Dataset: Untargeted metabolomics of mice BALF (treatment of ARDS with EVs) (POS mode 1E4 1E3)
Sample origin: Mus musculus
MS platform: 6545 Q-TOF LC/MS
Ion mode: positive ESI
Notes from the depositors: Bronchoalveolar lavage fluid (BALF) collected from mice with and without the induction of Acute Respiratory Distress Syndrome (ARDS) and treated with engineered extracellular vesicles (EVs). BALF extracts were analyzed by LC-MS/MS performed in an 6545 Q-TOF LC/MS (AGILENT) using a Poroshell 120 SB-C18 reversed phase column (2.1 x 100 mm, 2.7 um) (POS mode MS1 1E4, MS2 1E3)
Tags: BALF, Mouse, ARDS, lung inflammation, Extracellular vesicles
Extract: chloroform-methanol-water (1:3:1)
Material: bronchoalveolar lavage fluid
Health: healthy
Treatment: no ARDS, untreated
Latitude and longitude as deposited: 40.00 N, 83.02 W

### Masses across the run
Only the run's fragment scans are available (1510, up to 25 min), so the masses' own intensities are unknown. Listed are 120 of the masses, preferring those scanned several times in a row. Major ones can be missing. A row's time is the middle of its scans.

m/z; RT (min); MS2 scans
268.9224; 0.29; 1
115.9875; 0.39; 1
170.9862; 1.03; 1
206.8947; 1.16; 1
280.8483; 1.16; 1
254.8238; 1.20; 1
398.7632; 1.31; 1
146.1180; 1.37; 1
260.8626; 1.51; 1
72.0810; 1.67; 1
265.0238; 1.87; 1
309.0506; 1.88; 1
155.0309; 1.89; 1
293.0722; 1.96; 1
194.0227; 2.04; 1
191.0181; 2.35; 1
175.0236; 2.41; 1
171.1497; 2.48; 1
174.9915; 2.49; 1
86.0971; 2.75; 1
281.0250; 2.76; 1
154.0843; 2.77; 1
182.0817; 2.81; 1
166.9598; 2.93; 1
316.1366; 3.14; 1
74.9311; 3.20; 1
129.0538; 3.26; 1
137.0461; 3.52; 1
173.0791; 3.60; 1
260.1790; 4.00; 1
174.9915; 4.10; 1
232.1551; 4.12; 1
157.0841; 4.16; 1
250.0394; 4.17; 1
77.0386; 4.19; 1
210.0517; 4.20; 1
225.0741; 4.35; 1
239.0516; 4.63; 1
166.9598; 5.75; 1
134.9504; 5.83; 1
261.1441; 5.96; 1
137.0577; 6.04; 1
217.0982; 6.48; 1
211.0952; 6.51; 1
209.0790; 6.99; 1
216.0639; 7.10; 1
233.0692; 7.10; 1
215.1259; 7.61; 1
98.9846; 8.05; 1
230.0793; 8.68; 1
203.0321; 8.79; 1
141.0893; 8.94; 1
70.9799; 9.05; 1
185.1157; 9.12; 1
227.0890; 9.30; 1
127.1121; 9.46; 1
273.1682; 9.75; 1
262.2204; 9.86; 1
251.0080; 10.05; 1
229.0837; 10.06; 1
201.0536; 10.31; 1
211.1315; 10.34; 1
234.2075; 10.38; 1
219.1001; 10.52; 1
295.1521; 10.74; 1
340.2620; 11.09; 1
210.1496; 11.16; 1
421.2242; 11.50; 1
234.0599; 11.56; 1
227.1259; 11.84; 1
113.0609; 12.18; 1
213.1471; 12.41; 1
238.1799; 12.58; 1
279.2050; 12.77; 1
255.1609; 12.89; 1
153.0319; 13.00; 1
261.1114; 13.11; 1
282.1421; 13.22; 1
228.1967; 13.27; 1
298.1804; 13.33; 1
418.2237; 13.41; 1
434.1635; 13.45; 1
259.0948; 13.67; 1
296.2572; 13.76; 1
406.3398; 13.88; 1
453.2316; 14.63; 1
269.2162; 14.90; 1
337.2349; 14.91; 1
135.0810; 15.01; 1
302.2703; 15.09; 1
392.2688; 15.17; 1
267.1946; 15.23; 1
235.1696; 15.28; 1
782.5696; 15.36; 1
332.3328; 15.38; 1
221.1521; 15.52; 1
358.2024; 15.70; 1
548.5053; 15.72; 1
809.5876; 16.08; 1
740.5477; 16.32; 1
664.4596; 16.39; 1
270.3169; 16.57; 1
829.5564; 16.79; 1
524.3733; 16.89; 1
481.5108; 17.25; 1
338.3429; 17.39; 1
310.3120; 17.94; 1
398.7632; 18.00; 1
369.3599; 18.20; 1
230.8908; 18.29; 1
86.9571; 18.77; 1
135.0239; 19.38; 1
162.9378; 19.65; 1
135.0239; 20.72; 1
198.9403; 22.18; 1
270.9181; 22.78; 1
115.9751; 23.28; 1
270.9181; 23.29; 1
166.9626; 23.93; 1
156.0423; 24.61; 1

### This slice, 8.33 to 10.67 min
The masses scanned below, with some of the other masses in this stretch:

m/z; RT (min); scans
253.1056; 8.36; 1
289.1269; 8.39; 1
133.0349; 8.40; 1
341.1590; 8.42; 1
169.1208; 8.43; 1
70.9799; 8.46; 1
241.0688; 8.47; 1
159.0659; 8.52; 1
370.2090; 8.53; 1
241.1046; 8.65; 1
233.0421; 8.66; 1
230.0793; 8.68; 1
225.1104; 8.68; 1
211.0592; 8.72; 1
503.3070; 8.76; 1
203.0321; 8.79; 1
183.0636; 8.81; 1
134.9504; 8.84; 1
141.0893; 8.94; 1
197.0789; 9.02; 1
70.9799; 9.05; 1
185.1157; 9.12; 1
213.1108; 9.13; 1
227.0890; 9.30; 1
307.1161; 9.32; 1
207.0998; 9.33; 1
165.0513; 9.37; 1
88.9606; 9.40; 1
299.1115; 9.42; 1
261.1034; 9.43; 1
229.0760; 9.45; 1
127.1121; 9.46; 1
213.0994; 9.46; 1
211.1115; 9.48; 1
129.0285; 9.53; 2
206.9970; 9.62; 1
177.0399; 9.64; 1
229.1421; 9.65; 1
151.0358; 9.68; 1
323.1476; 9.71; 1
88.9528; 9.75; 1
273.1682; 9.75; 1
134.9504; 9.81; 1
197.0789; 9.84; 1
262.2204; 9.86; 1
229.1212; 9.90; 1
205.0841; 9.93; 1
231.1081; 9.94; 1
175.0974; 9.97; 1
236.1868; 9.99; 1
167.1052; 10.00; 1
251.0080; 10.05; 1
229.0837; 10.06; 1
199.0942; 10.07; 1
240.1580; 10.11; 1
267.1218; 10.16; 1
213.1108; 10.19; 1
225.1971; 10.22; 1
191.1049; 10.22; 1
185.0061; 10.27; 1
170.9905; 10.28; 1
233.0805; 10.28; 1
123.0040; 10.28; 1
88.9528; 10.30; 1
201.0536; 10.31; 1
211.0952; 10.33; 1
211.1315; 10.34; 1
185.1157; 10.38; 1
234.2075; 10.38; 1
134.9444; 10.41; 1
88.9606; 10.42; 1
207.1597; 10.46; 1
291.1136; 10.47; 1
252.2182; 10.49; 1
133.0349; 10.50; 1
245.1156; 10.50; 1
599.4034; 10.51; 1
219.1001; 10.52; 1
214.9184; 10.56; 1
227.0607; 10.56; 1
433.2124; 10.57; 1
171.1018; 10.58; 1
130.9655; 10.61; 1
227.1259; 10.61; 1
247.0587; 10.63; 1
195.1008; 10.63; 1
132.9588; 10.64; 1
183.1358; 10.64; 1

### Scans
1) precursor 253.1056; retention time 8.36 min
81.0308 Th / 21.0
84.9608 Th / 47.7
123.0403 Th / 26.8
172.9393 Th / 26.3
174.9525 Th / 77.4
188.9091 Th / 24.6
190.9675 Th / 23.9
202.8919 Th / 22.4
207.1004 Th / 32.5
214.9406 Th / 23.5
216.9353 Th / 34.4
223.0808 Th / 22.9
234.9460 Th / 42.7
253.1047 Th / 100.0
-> Mass differences fit CH2O2 to 207.1004. Formula: undetermined. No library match.

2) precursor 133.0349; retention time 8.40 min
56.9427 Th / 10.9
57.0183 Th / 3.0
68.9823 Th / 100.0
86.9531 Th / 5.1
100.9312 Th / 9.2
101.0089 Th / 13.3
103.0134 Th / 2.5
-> Probably not a sample metabolite as such: magnesium adduct ion, MgC3H9O4+. Confidence 0.74.

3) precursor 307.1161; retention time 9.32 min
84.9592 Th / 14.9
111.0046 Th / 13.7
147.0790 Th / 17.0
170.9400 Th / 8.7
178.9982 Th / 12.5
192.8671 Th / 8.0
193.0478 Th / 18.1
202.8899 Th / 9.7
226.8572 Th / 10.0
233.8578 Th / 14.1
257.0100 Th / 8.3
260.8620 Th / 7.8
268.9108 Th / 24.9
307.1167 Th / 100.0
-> Best ion formula, uncertain: C14H20NaO6+.

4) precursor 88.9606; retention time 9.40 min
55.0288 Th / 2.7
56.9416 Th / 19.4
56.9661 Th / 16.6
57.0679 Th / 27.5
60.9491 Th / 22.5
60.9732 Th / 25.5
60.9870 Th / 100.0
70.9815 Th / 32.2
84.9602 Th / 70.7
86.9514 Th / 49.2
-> Likely inorganic or metal-containing ion. Confidence 0.80.

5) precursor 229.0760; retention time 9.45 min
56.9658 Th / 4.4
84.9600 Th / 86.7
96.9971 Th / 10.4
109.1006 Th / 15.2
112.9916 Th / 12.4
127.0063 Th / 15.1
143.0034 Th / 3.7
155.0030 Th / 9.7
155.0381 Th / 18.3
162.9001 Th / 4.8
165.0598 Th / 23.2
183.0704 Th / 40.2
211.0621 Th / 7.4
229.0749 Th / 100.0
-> Probably not a sample metabolite as such: calcium adduct ion, CaC9H17O4+. Confidence 0.60.

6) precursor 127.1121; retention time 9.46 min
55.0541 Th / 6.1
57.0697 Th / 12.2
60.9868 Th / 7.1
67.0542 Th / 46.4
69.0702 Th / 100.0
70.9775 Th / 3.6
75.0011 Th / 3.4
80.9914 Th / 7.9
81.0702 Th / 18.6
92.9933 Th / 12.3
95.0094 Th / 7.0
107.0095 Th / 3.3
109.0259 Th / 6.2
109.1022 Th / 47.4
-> Likely formula C8H14O ([M+H]+, ion C8H15O+). Confidence 0.79. Class: Organooxygen compounds.
Chance of each structure for C8H14O [M+H]+: sulcatone, CC(=O)CCC=C(C)C 0.19; 5-Octen-2-one, CCC=CCCC(C)=O 0.07; 3,3-dimethylcyclohexan-1-one, CC1(C)CCCC(=O)C1 0.04; 5-Methyl-5-hepten-2-one, CC=C(C)CCC(C)=O 0.03; other 0.67
Peaks: 55.0541 = C4H7+ (loss of C4H8O); 57.0697 = C4H9+ (loss of C4H6O); 67.0542 = C5H7+ (loss of C3H8O); 69.0702 = C5H9+ (loss of C3H6O); 81.0702 = C6H9+ (loss of C2H6O); 109.1022 = C8H13+ (loss of H2O)

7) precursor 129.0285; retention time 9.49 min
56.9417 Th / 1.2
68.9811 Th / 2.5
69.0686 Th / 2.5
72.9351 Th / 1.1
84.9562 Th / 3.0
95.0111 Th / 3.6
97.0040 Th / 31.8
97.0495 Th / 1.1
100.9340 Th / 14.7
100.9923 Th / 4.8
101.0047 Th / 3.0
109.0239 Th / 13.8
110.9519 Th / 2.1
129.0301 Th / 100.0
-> Likely inorganic or metal-containing ion. Confidence 0.80.

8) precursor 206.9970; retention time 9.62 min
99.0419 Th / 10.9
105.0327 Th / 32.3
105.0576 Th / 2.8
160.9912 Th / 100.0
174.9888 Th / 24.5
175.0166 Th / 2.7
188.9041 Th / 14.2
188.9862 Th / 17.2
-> Mass differences fit H2O to 188.9862, CH2O2 to 160.9912. Formula: undetermined. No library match.

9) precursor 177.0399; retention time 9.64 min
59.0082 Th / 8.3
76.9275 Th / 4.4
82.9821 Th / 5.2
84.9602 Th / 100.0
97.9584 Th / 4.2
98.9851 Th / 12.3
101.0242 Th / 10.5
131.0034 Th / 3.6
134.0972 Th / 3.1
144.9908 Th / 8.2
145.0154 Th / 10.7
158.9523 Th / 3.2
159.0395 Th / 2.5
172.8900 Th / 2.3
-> Best ion formula, uncertain: C6H9O6+. This spectrum alone may not be enough to confirm it. Some main peaks are unassigned, so the spectrum may be mixed.

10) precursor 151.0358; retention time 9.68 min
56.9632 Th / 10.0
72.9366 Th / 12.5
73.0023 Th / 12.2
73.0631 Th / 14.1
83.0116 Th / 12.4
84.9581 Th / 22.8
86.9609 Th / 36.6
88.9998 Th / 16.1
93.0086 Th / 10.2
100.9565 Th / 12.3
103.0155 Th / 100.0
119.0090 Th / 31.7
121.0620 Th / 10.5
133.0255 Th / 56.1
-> Mass differences fit H2O to 133.0255, CH4O to 119.0090. Formula: undetermined. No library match.

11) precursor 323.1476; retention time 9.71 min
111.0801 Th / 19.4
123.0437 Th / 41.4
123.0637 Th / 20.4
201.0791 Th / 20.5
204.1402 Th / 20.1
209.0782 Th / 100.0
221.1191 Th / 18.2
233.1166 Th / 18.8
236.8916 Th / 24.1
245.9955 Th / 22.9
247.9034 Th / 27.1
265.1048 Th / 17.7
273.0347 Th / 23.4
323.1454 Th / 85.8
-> Best ion formula, uncertain: C15H24NaO6+.

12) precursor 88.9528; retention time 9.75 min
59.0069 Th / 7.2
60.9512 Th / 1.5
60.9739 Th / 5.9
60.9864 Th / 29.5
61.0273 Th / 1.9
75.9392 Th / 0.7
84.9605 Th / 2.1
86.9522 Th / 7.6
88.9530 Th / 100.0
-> Likely inorganic or metal-containing ion. Confidence 0.80.

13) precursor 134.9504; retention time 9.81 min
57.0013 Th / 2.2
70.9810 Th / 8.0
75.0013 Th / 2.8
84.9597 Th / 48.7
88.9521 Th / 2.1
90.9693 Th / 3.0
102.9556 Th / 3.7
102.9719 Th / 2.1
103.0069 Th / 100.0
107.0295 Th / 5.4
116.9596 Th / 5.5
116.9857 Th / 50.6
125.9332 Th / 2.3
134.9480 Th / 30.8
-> Likely inorganic or metal-containing ion. Confidence 0.80.

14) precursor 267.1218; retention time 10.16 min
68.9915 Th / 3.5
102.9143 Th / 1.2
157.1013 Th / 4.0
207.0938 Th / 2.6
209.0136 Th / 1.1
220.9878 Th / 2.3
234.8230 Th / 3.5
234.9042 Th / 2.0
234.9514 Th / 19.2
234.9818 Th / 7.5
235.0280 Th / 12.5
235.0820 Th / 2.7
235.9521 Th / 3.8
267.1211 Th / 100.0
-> Best ion formula, uncertain: C12H20NaO5+. This ion alone may not settle the call.

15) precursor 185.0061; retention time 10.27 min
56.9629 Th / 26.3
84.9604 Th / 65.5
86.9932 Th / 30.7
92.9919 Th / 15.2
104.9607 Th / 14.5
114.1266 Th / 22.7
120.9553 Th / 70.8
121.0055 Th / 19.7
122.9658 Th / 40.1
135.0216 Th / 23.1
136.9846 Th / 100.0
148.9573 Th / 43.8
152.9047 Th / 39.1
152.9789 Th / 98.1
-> Likely inorganic or metal-containing ion. Confidence 0.65.

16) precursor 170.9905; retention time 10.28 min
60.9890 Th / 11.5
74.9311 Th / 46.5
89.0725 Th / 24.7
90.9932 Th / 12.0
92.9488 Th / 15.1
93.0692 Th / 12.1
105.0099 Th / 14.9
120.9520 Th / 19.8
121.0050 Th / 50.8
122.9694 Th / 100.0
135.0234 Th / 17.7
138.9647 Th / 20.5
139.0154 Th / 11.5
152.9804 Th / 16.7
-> Likely inorganic or metal-containing ion. Confidence 0.80.

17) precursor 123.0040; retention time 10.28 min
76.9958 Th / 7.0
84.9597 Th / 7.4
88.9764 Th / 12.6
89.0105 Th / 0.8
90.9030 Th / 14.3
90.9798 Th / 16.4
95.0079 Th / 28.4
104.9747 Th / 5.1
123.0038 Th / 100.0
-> Likely inorganic or metal-containing ion. Confidence 0.80.

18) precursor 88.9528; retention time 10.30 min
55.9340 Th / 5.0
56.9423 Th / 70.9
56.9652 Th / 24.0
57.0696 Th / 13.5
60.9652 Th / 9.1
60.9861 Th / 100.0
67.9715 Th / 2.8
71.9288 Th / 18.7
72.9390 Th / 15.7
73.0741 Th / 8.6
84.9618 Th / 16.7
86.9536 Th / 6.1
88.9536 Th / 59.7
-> Likely inorganic or metal-containing ion. Confidence 0.80.

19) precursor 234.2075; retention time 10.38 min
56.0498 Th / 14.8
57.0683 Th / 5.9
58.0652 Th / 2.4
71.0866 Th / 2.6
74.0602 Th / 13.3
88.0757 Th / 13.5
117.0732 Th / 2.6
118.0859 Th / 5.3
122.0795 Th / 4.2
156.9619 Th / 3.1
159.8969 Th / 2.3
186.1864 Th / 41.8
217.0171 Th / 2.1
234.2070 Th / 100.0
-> Composition C12H28NO3+; not identified further. A better scan would help confirm this.

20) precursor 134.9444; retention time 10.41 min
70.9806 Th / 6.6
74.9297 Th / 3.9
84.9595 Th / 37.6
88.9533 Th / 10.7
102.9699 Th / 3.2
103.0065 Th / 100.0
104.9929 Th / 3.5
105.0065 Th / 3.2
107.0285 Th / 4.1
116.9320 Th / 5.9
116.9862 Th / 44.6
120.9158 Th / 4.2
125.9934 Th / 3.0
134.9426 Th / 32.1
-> Likely inorganic or metal-containing ion. Confidence 0.80.

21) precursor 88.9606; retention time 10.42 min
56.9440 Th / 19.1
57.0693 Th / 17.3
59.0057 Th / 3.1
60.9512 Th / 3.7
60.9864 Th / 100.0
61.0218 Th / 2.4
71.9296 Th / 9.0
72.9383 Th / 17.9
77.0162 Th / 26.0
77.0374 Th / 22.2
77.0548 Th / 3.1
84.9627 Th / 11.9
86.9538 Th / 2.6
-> Likely inorganic or metal-containing ion. Confidence 0.80.

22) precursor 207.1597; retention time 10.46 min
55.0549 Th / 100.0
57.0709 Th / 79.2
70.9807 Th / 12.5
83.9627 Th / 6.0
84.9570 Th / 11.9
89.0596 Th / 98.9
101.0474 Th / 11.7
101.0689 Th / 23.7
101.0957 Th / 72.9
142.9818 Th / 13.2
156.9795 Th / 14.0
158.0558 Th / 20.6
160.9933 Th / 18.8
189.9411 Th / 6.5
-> [M+H]+ of C10H22O4; a weak lead is Triethylene glycol monobutyl ether, CCCCOCCOCCOCCO or something close to it. Confidence 0.57.
Chance of each structure for C10H22O4 [M+H]+: Triethylene glycol monobutyl ether, CCCCOCCOCCOCCO 0.33; other 0.67
Peaks: 55.0549 = C4H7+; 89.0596 = C4H9O2+; 101.0957 = C6H13O+

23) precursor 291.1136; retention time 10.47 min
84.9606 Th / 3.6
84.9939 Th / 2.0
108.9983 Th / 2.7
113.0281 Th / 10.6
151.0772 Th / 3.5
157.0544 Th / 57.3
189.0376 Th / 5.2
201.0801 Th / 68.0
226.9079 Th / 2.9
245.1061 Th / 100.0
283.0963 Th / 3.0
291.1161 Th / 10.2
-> Mass differences fit CH2O2 to 245.1061. Ranked ion formulas (unconfirmed): C10H19N4O4S+, score 0.17. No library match.

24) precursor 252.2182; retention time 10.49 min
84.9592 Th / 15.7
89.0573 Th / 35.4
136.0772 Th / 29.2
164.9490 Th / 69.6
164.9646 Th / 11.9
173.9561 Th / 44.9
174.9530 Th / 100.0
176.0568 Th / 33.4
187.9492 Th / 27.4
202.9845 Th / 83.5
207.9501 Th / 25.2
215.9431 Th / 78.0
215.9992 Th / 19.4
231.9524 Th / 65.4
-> Best ion formula, uncertain: C12H30NO4+. This ion alone may not settle the call. Some main peaks are unassigned, so the spectrum may be mixed.

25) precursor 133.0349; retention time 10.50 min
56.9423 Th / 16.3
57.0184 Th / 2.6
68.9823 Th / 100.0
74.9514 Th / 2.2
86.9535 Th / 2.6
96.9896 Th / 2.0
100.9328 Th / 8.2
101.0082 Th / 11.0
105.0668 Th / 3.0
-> Probably not a sample metabolite as such: magnesium adduct ion, MgC3H9O4+. Confidence 0.74.

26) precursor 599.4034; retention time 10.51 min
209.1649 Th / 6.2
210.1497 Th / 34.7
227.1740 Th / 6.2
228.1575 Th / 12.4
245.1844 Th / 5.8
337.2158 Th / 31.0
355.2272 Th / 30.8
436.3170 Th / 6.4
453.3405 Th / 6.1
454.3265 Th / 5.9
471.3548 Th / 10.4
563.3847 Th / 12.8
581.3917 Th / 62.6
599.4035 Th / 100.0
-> Likely formula C30H54N4O8 ([M+H]+, ion C30H55N4O8+). Confidence 0.94.
Chance of each structure for C30H54N4O8 [M+H]+: O=C(O)CCCCC(=O)NCCCCCCNC(=O)CCCCC(=O)NCCCCCCNC(=O)CCCCC(=O)O (in silico) 0.13; O=C(O)CCCCCNC(=O)CCCCCNC(=O)CCCCCNC(=O)CCCCCNC(=O)CCCCC(=O)O 0.05; O=C(O)CCCCCNC(=O)CCCCCNC(=O)CCCCC(=O)NCCCCCC(=O)NCCCCCC(=O)O 0.03; other 0.79
Peaks: 209.1649 = C12H21N2O+; 210.1497 = C12H20NO2+; 436.3170 = C24H42N3O4+; 454.3265 = C24H44N3O5+; 471.3548 = C24H47N4O5+; 581.3917 = C30H53N4O7+ (loss of H2O); 599.4035 = C30H55N4O8+ (precursor)

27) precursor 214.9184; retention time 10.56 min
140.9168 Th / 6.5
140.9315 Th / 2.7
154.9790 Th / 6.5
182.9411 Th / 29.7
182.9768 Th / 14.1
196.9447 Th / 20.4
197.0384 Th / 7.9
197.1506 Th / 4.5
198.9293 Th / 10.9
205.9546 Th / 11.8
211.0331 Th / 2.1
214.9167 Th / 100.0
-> Likely inorganic or metal-containing ion. Confidence 0.65.

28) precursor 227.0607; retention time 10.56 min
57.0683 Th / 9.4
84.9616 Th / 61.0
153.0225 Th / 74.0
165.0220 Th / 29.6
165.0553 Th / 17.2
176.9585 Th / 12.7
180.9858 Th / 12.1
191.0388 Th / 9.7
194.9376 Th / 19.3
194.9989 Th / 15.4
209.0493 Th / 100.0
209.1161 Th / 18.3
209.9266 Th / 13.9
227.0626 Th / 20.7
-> Tentatively OCC(O)CSc1ncnc2[nH]cnc12 (C8H10N4O2S, [M+H]+). Confidence 0.68.
Chance of each structure for C8H10N4O2S [M+H]+: OCC(O)CSc1ncnc2[nH]cnc12 0.68; other 0.32
Peaks: 153.0225 = C5H5N4S+ (loss of C3H6O2); 165.0220 = C6H5N4S+ (loss of C2H6O2); 191.0388 = C8H7N4S+ (loss of 2 H2O); 209.0493 = C8H9N4OS+ (loss of H2O)

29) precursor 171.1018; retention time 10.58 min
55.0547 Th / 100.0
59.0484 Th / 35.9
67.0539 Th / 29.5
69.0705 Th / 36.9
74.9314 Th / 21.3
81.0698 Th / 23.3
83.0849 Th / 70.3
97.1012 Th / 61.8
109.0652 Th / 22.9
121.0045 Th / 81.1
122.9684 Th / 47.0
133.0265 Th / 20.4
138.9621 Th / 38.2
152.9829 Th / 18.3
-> Composition C9H15O3+; not identified further. Confidence 0.99.
Chance of each structure for C9H14O3 [M+H]+: 3,3,4,4-tetramethyloxane-2,6-dione, CC1(C)CC(=O)OC(=O)C1(C)C 0.05; 3-methyl-3-propyloxane-2,6-dione, CCCC1(C)CCC(=O)OC1=O 0.05; 3-(2-methylpropyl)oxane-2,6-dione, CC(C)CC1CCC(=O)OC1=O 0.05; 3-butyloxane-2,6-dione, CCCCC1CCC(=O)OC1=O 0.03; 3,3-diethyloxane-2,6-dione, CCC1(CC)CCC(=O)OC1=O 0.03; other 0.79
Peaks: 55.0547 = C4H7+; 59.0484 = C3H7O+; 67.0539 = C5H7+; 69.0705 = C5H9+; 81.0698 = C6H9+ (loss of C3H6O3); 83.0849 = C6H11+ (loss of C3H4O3); 97.1012 = C7H13+ (loss of C2H2O3); 109.0652 = C7H9O+ (loss of C2H6O2)

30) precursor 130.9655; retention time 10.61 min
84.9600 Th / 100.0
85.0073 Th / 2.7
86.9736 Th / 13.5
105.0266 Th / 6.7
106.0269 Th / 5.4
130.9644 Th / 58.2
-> Likely inorganic or metal-containing ion. A better scan would help confirm this. Confidence 0.78.

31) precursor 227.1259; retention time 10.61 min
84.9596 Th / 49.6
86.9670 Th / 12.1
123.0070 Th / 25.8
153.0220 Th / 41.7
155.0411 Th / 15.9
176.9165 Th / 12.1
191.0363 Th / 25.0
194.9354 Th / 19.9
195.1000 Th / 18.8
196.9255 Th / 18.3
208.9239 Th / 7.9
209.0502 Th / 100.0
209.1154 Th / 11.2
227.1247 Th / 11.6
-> Mass differences fit H2O to 209.1154, CH4O to 195.1000. Formula: undetermined. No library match.

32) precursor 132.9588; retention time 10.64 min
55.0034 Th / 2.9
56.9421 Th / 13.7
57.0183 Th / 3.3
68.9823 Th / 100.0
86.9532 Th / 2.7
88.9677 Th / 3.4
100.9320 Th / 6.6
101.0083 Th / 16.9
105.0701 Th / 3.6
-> Likely inorganic or metal-containing ion. Confidence 0.80.

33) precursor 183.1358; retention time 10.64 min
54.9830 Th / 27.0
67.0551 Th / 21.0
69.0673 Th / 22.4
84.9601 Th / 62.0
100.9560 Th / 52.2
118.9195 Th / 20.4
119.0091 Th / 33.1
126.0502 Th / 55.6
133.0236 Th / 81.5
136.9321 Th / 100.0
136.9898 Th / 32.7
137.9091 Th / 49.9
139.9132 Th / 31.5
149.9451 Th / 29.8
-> Formula: undetermined. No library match.

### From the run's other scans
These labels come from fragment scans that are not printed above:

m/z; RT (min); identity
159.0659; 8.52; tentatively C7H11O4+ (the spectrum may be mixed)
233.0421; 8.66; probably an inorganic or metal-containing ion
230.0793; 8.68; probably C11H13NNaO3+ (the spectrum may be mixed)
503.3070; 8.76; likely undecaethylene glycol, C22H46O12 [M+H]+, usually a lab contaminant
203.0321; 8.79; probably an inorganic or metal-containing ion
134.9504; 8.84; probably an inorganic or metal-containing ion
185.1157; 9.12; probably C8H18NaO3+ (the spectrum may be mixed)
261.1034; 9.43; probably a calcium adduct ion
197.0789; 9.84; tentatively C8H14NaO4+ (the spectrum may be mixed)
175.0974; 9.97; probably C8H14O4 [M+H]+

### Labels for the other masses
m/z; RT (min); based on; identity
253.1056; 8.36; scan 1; unknown
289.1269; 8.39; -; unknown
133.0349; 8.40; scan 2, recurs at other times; probably a magnesium adduct ion (perhaps background, or a peak's tail)
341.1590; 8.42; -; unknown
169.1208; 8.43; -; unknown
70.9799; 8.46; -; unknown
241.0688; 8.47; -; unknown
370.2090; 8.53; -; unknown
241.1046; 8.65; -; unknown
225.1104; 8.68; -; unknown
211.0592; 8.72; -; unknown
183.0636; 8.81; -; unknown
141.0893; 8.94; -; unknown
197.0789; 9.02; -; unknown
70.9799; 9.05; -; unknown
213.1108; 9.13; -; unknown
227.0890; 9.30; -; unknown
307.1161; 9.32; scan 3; tentatively C14H20NaO6+
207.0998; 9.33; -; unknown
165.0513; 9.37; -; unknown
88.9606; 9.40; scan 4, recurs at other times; probably an inorganic or metal-containing ion (perhaps background, or a peak's tail)
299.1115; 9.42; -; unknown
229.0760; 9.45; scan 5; probably a calcium adduct ion
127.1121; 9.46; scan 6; probably C8H14O [M+H]+
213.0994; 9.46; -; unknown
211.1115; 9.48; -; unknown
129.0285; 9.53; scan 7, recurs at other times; probably an inorganic or metal-containing ion (perhaps background, or a peak's tail)
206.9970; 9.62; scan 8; unknown
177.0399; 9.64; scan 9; tentatively C6H9O6+ (the spectrum may be mixed)
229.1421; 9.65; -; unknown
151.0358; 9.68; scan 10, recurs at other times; unknown (perhaps background, or a peak's tail)
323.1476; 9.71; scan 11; tentatively C15H24NaO6+
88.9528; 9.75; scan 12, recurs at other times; probably an inorganic or metal-containing ion (perhaps background, or a peak's tail)
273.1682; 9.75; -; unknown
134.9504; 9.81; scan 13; probably an inorganic or metal-containing ion
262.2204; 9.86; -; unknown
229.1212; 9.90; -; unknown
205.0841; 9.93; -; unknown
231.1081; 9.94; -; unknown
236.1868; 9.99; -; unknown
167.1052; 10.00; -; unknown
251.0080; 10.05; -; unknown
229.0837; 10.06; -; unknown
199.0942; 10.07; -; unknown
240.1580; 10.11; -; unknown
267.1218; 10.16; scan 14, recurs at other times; tentatively C12H20NaO5+ (perhaps background, or a peak's tail)
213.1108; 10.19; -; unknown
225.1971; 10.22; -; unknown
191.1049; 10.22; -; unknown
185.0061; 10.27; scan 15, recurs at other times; probably an inorganic or metal-containing ion (perhaps background, or a peak's tail)
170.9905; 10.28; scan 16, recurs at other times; probably an inorganic or metal-containing ion (perhaps background, or a peak's tail)
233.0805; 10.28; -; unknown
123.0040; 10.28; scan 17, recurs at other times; probably an inorganic or metal-containing ion (perhaps background, or a peak's tail)
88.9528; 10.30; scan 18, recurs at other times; probably an inorganic or metal-containing ion (perhaps background, or a peak's tail)
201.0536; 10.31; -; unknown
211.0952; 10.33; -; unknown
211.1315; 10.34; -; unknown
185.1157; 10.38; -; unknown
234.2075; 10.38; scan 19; probably C12H28NO3+
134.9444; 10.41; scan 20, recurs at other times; probably an inorganic or metal-containing ion (perhaps background, or a peak's tail)
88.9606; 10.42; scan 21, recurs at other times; probably an inorganic or metal-containing ion (perhaps background, or a peak's tail)
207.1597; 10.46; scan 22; tentatively Triethylene glycol monobutyl ether or an isomer, C10H22O4 [M+H]+, usually a lab contaminant
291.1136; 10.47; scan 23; unknown
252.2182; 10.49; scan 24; tentatively C12H30NO4+ (the spectrum may be mixed)
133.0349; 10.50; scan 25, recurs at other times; probably a magnesium adduct ion (perhaps background, or a peak's tail)
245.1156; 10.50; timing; probably [M+K]+ of the molecule that gives 207.1597 (tentatively Triethylene glycol monobutyl ether or an isomer), usually a lab contaminant
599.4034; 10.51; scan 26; probably C30H54N4O8 [M+H]+
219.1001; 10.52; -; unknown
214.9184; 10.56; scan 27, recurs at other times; probably an inorganic or metal-containing ion (perhaps background, or a peak's tail)
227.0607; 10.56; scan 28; tentatively OCC(O)CSc1ncnc2[nH]cnc12, C8H10N4O2S [M+H]+
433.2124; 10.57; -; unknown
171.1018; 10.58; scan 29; C9H15O3+
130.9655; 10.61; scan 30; probably an inorganic or metal-containing ion
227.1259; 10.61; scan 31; unknown
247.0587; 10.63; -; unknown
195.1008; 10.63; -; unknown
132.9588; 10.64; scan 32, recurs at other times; probably an inorganic or metal-containing ion (perhaps background, or a peak's tail)
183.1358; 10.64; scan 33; unknown

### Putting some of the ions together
- At 10.46 min, 2 masses probably come from one molecule, tentatively Triethylene glycol monobutyl ether or an isomer (C10H22O4), usually a lab contaminant: 207.1597 [M+H]+ and 245.1156 [M+K]+.